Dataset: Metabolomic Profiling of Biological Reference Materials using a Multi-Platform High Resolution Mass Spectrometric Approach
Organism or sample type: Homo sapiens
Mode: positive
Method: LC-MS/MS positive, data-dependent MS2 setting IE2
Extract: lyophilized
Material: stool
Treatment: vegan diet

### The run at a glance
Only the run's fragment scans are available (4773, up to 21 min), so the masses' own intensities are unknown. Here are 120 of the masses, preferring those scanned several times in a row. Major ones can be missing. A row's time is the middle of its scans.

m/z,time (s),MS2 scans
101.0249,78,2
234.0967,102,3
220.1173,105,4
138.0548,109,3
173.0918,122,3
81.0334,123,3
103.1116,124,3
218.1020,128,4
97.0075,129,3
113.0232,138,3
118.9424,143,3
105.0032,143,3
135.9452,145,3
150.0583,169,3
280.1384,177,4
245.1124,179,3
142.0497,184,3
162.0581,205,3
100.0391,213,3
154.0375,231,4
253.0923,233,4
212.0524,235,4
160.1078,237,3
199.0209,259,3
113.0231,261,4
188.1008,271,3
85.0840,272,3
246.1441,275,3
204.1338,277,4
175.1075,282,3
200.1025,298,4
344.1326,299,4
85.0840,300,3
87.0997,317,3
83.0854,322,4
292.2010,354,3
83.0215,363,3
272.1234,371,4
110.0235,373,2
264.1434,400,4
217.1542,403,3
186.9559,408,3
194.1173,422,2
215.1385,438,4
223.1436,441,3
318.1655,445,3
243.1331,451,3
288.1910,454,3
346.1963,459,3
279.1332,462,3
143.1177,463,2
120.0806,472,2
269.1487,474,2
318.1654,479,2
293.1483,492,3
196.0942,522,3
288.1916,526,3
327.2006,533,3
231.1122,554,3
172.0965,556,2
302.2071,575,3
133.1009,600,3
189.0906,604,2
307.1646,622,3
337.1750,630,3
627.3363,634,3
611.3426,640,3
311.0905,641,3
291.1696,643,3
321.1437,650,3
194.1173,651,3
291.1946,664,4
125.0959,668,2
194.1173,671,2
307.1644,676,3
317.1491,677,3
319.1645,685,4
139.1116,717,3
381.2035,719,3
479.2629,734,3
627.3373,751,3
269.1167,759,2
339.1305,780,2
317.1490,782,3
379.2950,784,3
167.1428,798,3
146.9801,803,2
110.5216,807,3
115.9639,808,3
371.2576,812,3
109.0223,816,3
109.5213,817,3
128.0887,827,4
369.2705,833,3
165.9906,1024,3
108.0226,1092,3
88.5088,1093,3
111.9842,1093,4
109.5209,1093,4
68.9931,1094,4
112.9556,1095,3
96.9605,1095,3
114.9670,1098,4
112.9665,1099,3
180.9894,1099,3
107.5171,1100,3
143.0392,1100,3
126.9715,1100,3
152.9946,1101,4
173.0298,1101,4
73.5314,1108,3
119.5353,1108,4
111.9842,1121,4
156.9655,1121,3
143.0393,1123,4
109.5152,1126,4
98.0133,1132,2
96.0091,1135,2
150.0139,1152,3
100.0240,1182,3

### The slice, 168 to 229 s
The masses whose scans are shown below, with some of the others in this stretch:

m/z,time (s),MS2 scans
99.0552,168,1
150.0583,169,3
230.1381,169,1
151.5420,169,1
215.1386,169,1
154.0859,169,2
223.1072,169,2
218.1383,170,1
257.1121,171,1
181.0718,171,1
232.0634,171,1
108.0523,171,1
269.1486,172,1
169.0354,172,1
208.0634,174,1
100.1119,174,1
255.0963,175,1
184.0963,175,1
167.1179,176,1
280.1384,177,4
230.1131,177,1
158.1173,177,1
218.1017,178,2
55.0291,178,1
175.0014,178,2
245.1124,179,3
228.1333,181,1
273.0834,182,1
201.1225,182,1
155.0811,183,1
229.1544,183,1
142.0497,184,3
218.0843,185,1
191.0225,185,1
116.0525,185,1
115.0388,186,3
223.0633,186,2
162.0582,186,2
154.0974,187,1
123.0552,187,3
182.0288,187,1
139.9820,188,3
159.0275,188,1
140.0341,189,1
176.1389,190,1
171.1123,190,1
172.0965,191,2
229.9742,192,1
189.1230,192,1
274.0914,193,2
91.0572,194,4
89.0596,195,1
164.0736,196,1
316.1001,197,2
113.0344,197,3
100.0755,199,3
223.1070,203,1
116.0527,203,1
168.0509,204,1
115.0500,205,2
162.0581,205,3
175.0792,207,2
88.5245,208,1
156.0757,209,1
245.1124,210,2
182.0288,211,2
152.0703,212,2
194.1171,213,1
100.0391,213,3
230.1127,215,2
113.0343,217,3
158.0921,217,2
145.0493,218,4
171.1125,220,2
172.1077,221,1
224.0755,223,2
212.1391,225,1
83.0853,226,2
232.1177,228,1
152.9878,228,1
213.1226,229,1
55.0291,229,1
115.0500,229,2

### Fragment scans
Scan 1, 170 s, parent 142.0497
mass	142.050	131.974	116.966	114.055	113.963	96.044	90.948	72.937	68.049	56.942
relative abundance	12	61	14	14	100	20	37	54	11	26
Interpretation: Composition C6H8NO3+; not identified further. This ion alone may not settle the call. Much of the strong signal is not assigned to this ion.

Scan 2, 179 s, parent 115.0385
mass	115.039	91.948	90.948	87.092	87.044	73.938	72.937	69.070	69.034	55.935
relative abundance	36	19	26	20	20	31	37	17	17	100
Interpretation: Composition C5H7O3+; not identified further. This scan alone may not settle the call. Much of the strong signal is not assigned to this ion.

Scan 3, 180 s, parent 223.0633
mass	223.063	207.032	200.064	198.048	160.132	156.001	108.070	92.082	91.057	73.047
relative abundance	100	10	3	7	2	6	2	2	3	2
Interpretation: Reads as siloxane background ion.

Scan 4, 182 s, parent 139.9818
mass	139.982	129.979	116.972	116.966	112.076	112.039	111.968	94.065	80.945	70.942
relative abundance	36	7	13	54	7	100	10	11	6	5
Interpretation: Reads as inorganic or metal-containing ion. This scan alone may not settle the call.

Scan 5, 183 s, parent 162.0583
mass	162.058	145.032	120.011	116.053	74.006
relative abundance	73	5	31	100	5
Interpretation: [M+H]+ of C6H11NO2S; best candidate, uncertain: S-allyl-L-cysteine, C=CCSCC(N)C(=O)O.
Candidates for C6H11NO2S [M+H]+, with the chance of each: 0.58 S-allyl-L-cysteine, C=CCSCC(N)C(=O)O; 0.05 6-methylthiomorpholine-3-carboxylic acid, CC1CNC(C(=O)O)CS1; 0.03 5-methylthiomorpholine-3-carboxylic acid, CC1CSCC(C(=O)O)N1; 0.34 not listed
Annotated peaks: 162.058 C6H12NO2S+ precursor; 145.032 C6H9O2S+ (NH3 lost); 120.011 C3H6NO2S+ (C3H6 lost); 116.053 C5H10NS+ (CH2O2 lost); 74.006 C2H4NS+ (C4H8O2 lost)

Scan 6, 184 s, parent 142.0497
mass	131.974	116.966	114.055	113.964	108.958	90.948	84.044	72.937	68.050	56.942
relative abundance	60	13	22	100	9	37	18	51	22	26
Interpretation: Composition C6H8NO3+; not identified further. This ion alone may not settle the call. Much of the strong signal is not assigned to this ion.

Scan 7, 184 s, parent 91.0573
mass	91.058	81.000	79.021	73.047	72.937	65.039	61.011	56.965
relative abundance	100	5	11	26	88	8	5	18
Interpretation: Mass differences fit H2O to 73.047.

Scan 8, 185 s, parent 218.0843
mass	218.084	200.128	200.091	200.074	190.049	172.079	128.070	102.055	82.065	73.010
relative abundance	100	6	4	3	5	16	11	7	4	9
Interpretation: C9H16NO3S+; most likely C9H15NO3S as [M+H]+. No structure assigned.
Annotated peaks: 218.084 C9H16NO3S+ precursor; 200.074 C9H14NO2S+ (H2O lost); 172.079 C8H14NOS+ (CH2O2 lost); 128.070 C6H10NO2+ (C3H6OS lost); 102.055 C4H8NO2+ (C5H8OS lost); 82.065 C5H8N+ (C4H8O3S lost); 73.010 C3H5S+ (C6H11NO3 lost)

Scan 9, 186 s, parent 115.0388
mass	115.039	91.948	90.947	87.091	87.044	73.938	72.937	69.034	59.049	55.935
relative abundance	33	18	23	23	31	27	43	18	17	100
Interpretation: Composition C5H7O3+; not identified further. This scan alone may not settle the call. Much of the strong signal is not assigned to this ion.

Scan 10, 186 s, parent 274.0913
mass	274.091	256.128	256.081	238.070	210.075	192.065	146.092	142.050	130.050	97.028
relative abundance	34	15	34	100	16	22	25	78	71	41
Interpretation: Composition C11H16NO7+; not identified further. Class: Carboxylic acids and derivatives.
Candidates for C11H17NO8 [M+H-H2O]+, with the chance of each: 0.12 N-Fructosyl pyroglutamate, O=C(O)C1CCC(=O)N1CC1(O)OC(CO)C(O)C1O; 0.07 O=C(O)C1CCC(=O)N1CC1(O)OCC(O)C(O)C1O; 0.04 O=C(CN1C(=O)CCC1C(=O)O)C(O)C(O)C(O)CO; 0.77 not listed
Annotated peaks: 274.091 C11H16NO7+ precursor; 256.081 C11H14NO6+ (H2O lost); 238.070 C11H12NO5+ (2 H2O lost); 210.075 C10H12NO4+ (CH2O2 + H2O lost); 192.065 C10H10NO3+; 142.050 C6H8NO3+ (C5H8O4 lost); 130.050 C5H8NO3+ (C6H8O4 lost); 97.028 C5H5O2+ (C6H11NO5 lost)

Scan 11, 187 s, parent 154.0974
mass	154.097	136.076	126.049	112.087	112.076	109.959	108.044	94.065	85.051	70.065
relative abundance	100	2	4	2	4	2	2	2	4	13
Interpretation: Composition C7H12N3O+; not identified further.
Candidates for C7H11N3O [M+H]+, with the chance of each: 0.09 N-Acetylhistamine, CC(=O)NCCc1c[nH]cn1; 0.09 N=C1NC(=O)CC2CCCN12; 0.82 not listed
Annotated peaks: 154.097 C7H12N3O+ precursor; 112.087 C5H10N3+ (C2H2O lost); 112.076 C6H10NO+ (CH2N2 lost); 108.044 C6H6NO+ (CH6N2 lost); 94.065 C6H8N+ (CH4N2O lost); 70.065 C4H8N+ (C3H4N2O lost)

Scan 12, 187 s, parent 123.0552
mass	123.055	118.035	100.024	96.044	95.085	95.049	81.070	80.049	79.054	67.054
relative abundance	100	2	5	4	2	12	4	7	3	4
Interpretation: C6H7N2O+; most likely C6H6N2O as [M+H]+. No structure assigned.

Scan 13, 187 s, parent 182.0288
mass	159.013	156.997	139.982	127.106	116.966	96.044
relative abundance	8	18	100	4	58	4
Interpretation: Reads as inorganic or metal-containing ion.

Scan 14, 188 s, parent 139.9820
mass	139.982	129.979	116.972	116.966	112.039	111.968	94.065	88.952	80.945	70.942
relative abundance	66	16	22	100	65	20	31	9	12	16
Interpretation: Reads as inorganic or metal-containing ion.

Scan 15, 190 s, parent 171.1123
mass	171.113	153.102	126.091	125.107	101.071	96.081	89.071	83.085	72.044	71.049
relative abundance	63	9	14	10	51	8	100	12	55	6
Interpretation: Composition C8H15N2O2+; not identified further.
Annotated peaks: 171.113 C8H15N2O2+ precursor; 153.102 C8H13N2O+ (H2O lost); 126.091 C7H12NO+ (CH3NO lost); 125.107 C7H13N2+ (CH2O2 lost); 101.071 C4H9N2O+ (C4H6O lost); 96.081 C6H10N+ (C2H5NO2 lost); 89.071 C3H9N2O+ (C5H6O lost); 83.085 C6H11+ (C2H4N2O2 lost); 72.044 C3H6NO+ (C5H9NO lost); 71.049 C4H7O+ (C4H8N2O lost)

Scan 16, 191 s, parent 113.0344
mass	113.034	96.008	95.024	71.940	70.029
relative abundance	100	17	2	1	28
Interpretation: Neutral formula C4H4N2O2 ([M+H]+); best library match Uracil, SMILES c1(=O)cc[nH]c(=O)[nH]1.
Annotated peaks: 113.034 C4H5N2O2+ precursor; 96.008 C4H2NO2+ (NH3 lost); 95.024 C4H3N2O+ (H2O lost); 70.029 C3H4NO+ (HNCO lost)

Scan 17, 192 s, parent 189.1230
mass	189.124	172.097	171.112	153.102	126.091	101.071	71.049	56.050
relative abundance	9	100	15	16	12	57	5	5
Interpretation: C8H17N2O3+; most likely C8H16N2O3 as [M+H]+. No structure assigned. Class: Carboxylic acids and derivatives.
Candidates for C8H16N2O3 [M+H]+, with the chance of each: 0.17 4-amino-2-(butanoylamino)butanoic acid, CCCC(=O)NC(CCN)C(=O)O (in silico); 0.83 not listed
Annotated peaks: 189.124 C8H17N2O3+ precursor; 172.097 C8H14NO3+ (NH3 lost); 171.112 C8H15N2O2+ (H2O lost); 153.102 C8H13N2O+ (2 H2O lost); 126.091 C7H12NO+ (CH5NO2 lost); 101.071 C4H9N2O+ (C4H8O2 lost); 71.049 C4H7O+ (C4H10N2O2 lost); 56.050 C3H6N+ (C5H11NO3 lost)

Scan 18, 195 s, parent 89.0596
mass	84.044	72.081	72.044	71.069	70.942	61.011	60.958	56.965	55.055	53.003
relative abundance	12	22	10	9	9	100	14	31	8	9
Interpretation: Best ion formula, uncertain: C4H9O2+. This scan alone may not settle the call. Much of the strong signal is not assigned to this ion.

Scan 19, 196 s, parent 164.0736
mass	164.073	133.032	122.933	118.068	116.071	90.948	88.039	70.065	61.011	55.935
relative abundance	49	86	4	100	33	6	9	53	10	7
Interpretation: Composition C6H14NO2S+; not identified further. Class: Carboxylic acids and derivatives.
Annotated peaks: 164.073 C6H14NO2S+ precursor; 133.032 C5H9O2S+ (CH5N lost); 118.068 C5H12NS+ (CH2O2 lost); 116.071 C5H10NO2+ (CH4S lost); 88.039 C3H6NO2+ (C3H8S lost); 70.065 C4H8N+ (C2H6O2S lost); 61.011 C2H5S+ (C4H9NO2 lost)

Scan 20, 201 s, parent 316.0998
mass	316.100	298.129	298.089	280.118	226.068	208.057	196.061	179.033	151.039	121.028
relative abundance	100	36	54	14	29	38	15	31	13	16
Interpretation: C11H19NNaO8+; most likely C11H19NO8 as [M+Na]+. No structure assigned.
Candidates for C11H19NO8 [M+Na]+, with the chance of each: 0.28 N-Acetylmuramic Acid, CC(=O)NC1C(O)OC(CO)C(O)C1OC(C)C(=O)O; 0.72 not listed
Annotated peaks: 316.100 C11H19NNaO8+ precursor; 298.089 C11H17NNaO7+ (H2O lost); 226.068 C8H13NNaO5+ (C3H6O3 lost); 208.057 C8H11NNaO4+ (C3H8O4 lost); 196.061 C9H10NO4+; 179.033 C9H7O4+; 151.039 C8H7O3+; 121.028 C7H5O2+

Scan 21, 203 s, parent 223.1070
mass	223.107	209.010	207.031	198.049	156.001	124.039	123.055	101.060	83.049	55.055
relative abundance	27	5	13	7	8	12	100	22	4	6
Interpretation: [M]+ of C11H15N2O3; a weak lead is 5-(3-carbamoylpyridin-1-ium-1-yl)pentanoic acid, NC(=O)c1ccc[n+](CCCCC(=O)O)c1 or something close to it.
Candidates for C11H15N2O3 [M]+, with the chance of each: 0.34 5-(3-carbamoylpyridin-1-ium-1-yl)pentanoic acid, NC(=O)c1ccc[n+](CCCCC(=O)O)c1; 0.09 5-(4-carbamoylpyridin-1-ium-1-yl)pentanoic acid, NC(=O)c1cc[n+](CCCCC(=O)O)cc1; 0.57 not listed
Annotated peaks: 223.107 C11H15N2O3+ precursor; 124.039 C6H6NO2+ (C5H9NO lost); 123.055 C6H7N2O+ (C5H8O2 lost); 101.060 C5H9O2+ (C6H6N2O lost); 83.049 C5H7O+ (C6H8N2O2 lost); 55.055 C4H7+ (C7H8N2O3 lost)

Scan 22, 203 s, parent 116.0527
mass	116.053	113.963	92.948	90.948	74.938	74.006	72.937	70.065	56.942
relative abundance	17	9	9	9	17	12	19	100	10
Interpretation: Composition C5H10NS+; not identified further. Possibly formed in the source.
Annotated peaks: 116.053 C5H10NS+ precursor; 74.006 C2H4NS+ (C3H6 lost); 70.065 C4H8N+ (CH2S lost)

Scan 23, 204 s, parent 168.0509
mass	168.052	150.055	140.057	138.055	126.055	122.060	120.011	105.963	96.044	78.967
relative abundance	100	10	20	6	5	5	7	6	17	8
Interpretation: C5H6N5O2+; most likely C5H5N5O2 as [M+H]+. No structure assigned.

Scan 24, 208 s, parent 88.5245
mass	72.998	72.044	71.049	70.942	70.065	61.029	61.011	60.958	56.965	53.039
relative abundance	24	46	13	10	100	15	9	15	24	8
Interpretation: No annotation.

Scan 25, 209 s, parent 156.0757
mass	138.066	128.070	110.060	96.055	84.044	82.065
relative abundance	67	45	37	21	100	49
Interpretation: C6H10N3O2+; most likely C6H9N3O2 as [M+H]+. No structure assigned.
Annotated peaks: 138.066 C6H8N3O+ (H2O lost); 96.055 C4H6N3+ (C2H4O2 lost); 84.044 C4H6NO+ (C2H4N2O lost); 82.065 C5H8N+ (CH2N2O2 lost)

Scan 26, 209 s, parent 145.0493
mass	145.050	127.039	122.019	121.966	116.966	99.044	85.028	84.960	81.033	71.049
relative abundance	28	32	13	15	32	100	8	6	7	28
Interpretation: Composition C6H9O4+; not identified further.
Annotated peaks: 145.050 C6H9O4+ precursor; 127.039 C6H7O3+ (H2O lost); 99.044 C5H7O2+ (CH2O2 lost); 85.028 C4H5O2+ (C2H4O2 lost); 81.033 C5H5O+ (CH2O2 + H2O lost); 71.049 C4H7O+ (C2H2O3 lost)

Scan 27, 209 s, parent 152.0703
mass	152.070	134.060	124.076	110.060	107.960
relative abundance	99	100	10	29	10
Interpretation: Composition C8H10NO2+; not identified further.
Annotated peaks: 152.070 C8H10NO2+ precursor; 134.060 C8H8NO+ (H2O lost); 124.076 C7H10NO+ (CO lost); 110.060 C6H8NO+ (C2H2O lost)

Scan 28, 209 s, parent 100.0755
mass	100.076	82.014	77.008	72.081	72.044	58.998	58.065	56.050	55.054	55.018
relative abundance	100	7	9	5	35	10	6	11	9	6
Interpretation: Composition C5H10NO+; not identified further.
Annotated peaks: 100.076 C5H10NO+ precursor; 72.081 C4H10N+ (CO lost); 72.044 C3H6NO+ (C2H4 lost); 58.065 C3H8N+ (C2H2O lost); 56.050 C3H6N+ (C2H4O lost); 55.054 C4H7+ (CH3NO lost); 55.018 C3H3O+ (C2H7N lost)

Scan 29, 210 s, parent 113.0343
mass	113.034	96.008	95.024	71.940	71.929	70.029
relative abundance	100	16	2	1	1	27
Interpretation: C4H5N2O2+; most likely C4H4N2O2 as [M+H]+. No structure assigned.
Candidates for C4H4N2O2 [M+H]+, with the chance of each: 0.30 Uracil, O=c1cc[nH]c(=O)[nH]1; 0.70 not listed
Annotated peaks: 113.034 C4H5N2O2+ precursor; 96.008 C4H2NO2+ (NH3 lost); 95.024 C4H3N2O+ (H2O lost); 70.029 C3H4NO+ (HNCO lost)

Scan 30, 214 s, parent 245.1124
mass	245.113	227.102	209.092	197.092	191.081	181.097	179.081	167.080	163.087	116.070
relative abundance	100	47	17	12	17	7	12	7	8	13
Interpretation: Composition C10H17N2O5+; not identified further.
Candidates for C10H16N2O5 [M+H]+, with the chance of each: 0.24 Glu-Pro, NC(CCC(=O)O)C(=O)N1CCCC1C(=O)O; 0.76 not listed
Annotated peaks: 245.113 C10H17N2O5+ precursor; 227.102 C10H15N2O4+ (H2O lost); 209.092 C10H13N2O3+ (2 H2O lost); 197.092 C9H13N2O3+ (CH4O2 lost); 191.081 C10H11N2O2+ (3 H2O lost); 181.097 C9H13N2O2+ (CH2O2 + H2O lost); 179.081 C9H11N2O2+; 167.080 C8H11N2O2+ (C2H6O3 lost); 163.087 C9H11N2O+; 116.070 C5H10NO2+ (C5H7NO3 lost)

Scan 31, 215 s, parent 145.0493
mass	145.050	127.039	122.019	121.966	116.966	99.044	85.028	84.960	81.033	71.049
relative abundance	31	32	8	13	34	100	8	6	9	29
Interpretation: Composition C6H9O4+; not identified further.
Annotated peaks: 145.050 C6H9O4+ precursor; 127.039 C6H7O3+ (H2O lost); 99.044 C5H7O2+ (CH2O2 lost); 85.028 C4H5O2+ (C2H4O2 lost); 81.033 C5H5O+ (CH2O2 + H2O lost); 71.049 C4H7O+ (C2H2O3 lost)

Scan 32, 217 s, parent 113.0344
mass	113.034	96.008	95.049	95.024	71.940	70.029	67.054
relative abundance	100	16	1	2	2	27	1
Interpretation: C4H5N2O2+; most likely C4H4N2O2 as [M+H]+. No structure assigned.
Candidates for C4H4N2O2 [M+H]+, with the chance of each: 0.31 Uracil, O=c1cc[nH]c(=O)[nH]1; 0.69 not listed
Annotated peaks: 113.034 C4H5N2O2+ precursor; 96.008 C4H2NO2+ (NH3 lost); 95.024 C4H3N2O+ (H2O lost); 70.029 C3H4NO+ (HNCO lost)

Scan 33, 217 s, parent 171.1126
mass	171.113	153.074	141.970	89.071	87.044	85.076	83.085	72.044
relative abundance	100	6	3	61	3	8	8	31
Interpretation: C8H15N2O2+; most likely C8H14N2O2 as [M+H]+. No structure assigned.
Annotated peaks: 171.113 C8H15N2O2+ precursor; 89.071 C3H9N2O+ (C5H6O lost); 87.044 C4H7O2+ (C4H8N2 lost); 85.076 C4H9N2+ (C4H6O2 lost); 83.085 C6H11+ (C2H4N2O2 lost); 72.044 C3H6NO+ (C5H9NO lost)

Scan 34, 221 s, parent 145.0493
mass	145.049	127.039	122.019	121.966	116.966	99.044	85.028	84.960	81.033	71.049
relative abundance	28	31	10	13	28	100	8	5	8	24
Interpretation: Composition C6H9O4+; not identified further.
Annotated peaks: 145.049 C6H9O4+ precursor; 127.039 C6H7O3+ (H2O lost); 99.044 C5H7O2+ (CH2O2 lost); 85.028 C4H5O2+ (C2H4O2 lost); 81.033 C5H5O+ (CH2O2 + H2O lost); 71.049 C4H7O+ (C2H2O3 lost)

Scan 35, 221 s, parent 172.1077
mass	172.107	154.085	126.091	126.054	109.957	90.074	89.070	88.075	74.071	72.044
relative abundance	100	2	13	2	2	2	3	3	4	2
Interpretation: C7H14N3O2+; most likely C7H13N3O2 as [M+H]+. No structure assigned.

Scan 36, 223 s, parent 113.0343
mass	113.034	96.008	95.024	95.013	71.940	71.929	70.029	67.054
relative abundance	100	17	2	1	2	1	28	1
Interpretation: Uracil, C4H4N2O2, [M+H]+, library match (level 2). SMILES O=c1cc[nH]c(=O)[nH]1. Belongs to Diazines.
Annotated peaks: 113.034 C4H5N2O2+ precursor; 96.008 C4H2NO2+ (NH3 lost); 95.024 C4H3N2O+ (H2O lost); 70.029 C3H4NO+ (HNCO lost)

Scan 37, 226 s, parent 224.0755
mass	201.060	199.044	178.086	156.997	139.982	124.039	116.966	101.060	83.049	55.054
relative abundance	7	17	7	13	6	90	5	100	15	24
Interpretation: Low-mass fragments fit 124.039 C6H6NO2+, 83.049 C5H7O+, 55.054 C4H7+.

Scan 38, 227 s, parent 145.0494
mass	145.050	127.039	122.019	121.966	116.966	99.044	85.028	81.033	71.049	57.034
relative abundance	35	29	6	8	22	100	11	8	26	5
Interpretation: Composition C6H9O4+; not identified further.
Annotated peaks: 145.050 C6H9O4+ precursor; 127.039 C6H7O3+ (H2O lost); 99.044 C5H7O2+ (CH2O2 lost); 85.028 C4H5O2+ (C2H4O2 lost); 81.033 C5H5O+ (CH2O2 + H2O lost); 71.049 C4H7O+ (C2H2O3 lost); 57.034 C3H5O+ (C3H4O3 lost)

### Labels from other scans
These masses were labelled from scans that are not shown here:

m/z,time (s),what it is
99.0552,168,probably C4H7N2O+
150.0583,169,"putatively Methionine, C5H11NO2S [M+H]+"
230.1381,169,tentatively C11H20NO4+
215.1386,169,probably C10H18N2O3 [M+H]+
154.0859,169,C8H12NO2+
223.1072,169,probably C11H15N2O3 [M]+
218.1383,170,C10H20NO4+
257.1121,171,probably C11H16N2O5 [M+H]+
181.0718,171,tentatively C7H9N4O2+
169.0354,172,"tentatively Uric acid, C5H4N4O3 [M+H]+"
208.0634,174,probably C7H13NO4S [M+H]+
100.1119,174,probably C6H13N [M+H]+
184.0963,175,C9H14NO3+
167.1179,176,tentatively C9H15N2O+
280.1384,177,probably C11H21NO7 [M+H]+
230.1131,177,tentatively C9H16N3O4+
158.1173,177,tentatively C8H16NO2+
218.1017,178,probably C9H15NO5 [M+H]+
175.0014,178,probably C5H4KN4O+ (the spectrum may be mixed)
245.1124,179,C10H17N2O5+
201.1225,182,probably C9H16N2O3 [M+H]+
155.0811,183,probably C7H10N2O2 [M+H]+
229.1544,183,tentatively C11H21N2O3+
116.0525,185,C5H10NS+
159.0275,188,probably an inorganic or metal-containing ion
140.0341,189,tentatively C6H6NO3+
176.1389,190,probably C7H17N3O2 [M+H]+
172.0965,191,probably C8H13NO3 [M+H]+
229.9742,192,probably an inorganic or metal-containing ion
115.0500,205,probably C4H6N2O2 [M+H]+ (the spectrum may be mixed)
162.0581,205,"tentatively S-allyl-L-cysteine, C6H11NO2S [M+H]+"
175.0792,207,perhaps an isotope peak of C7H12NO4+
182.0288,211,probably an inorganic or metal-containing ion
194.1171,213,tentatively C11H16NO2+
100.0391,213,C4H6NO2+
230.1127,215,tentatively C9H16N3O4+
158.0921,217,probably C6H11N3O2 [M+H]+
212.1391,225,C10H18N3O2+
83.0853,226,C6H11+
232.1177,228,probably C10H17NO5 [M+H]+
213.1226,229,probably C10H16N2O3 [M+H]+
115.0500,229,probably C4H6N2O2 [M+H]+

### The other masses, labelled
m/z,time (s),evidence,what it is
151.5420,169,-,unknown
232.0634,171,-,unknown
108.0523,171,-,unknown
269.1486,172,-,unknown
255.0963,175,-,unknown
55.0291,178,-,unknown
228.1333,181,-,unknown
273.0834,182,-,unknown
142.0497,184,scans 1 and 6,probably C6H8NO3+ (the spectrum may be mixed)
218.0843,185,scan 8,probably C9H15NO3S [M+H]+
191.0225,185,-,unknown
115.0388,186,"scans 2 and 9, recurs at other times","probably C5H7O3+ (the spectrum may be mixed) (perhaps background, or a peak's tail)"
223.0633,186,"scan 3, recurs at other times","probably a siloxane background ion (perhaps background, or a peak's tail)"
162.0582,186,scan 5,"tentatively S-allyl-L-cysteine, C6H11NO2S [M+H]+"
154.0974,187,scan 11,C7H12N3O+
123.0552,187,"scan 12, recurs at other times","probably C6H6N2O [M+H]+ (perhaps background, or a peak's tail)"
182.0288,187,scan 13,probably an inorganic or metal-containing ion
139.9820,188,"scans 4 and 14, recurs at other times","probably an inorganic or metal-containing ion (perhaps background, or a peak's tail)"
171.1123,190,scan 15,C8H15N2O2+
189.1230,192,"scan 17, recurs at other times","probably C8H16N2O3 [M+H]+ (perhaps background, or a peak's tail)"
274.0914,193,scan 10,C11H16NO7+
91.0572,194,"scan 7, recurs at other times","unknown (perhaps background, or a peak's tail)"
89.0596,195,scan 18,tentatively C4H9O2+ (the spectrum may be mixed)
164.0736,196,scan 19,C6H14NO2S+
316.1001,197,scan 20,probably C11H19NO8 [M+Na]+
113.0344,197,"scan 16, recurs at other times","putatively Uracil, C4H4N2O2 [M+H]+ (perhaps background, or a peak's tail)"
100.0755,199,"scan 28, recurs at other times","C5H10NO+ (perhaps background, or a peak's tail)"
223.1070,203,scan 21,"tentatively 5-(3-carbamoylpyridin-1-ium-1-yl)pentanoic acid or an isomer, C11H15N2O3 [M]+"
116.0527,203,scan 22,C5H10NS+
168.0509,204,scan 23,probably C5H5N5O2 [M+H]+
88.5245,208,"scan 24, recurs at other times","unknown (perhaps background, or a peak's tail)"
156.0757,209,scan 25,probably C6H9N3O2 [M+H]+
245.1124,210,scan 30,C10H17N2O5+
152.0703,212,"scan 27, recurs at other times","C8H10NO2+ (perhaps background, or a peak's tail)"
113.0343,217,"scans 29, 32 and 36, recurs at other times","putatively Uracil, C4H4N2O2 [M+H]+ (perhaps background, or a peak's tail)"
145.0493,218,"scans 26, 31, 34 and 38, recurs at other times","C6H9O4+ (perhaps background, or a peak's tail)"
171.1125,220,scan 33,probably C8H14N2O2 [M+H]+
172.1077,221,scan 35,probably C7H13N3O2 [M+H]+
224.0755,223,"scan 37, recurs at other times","unknown (perhaps background, or a peak's tail)"
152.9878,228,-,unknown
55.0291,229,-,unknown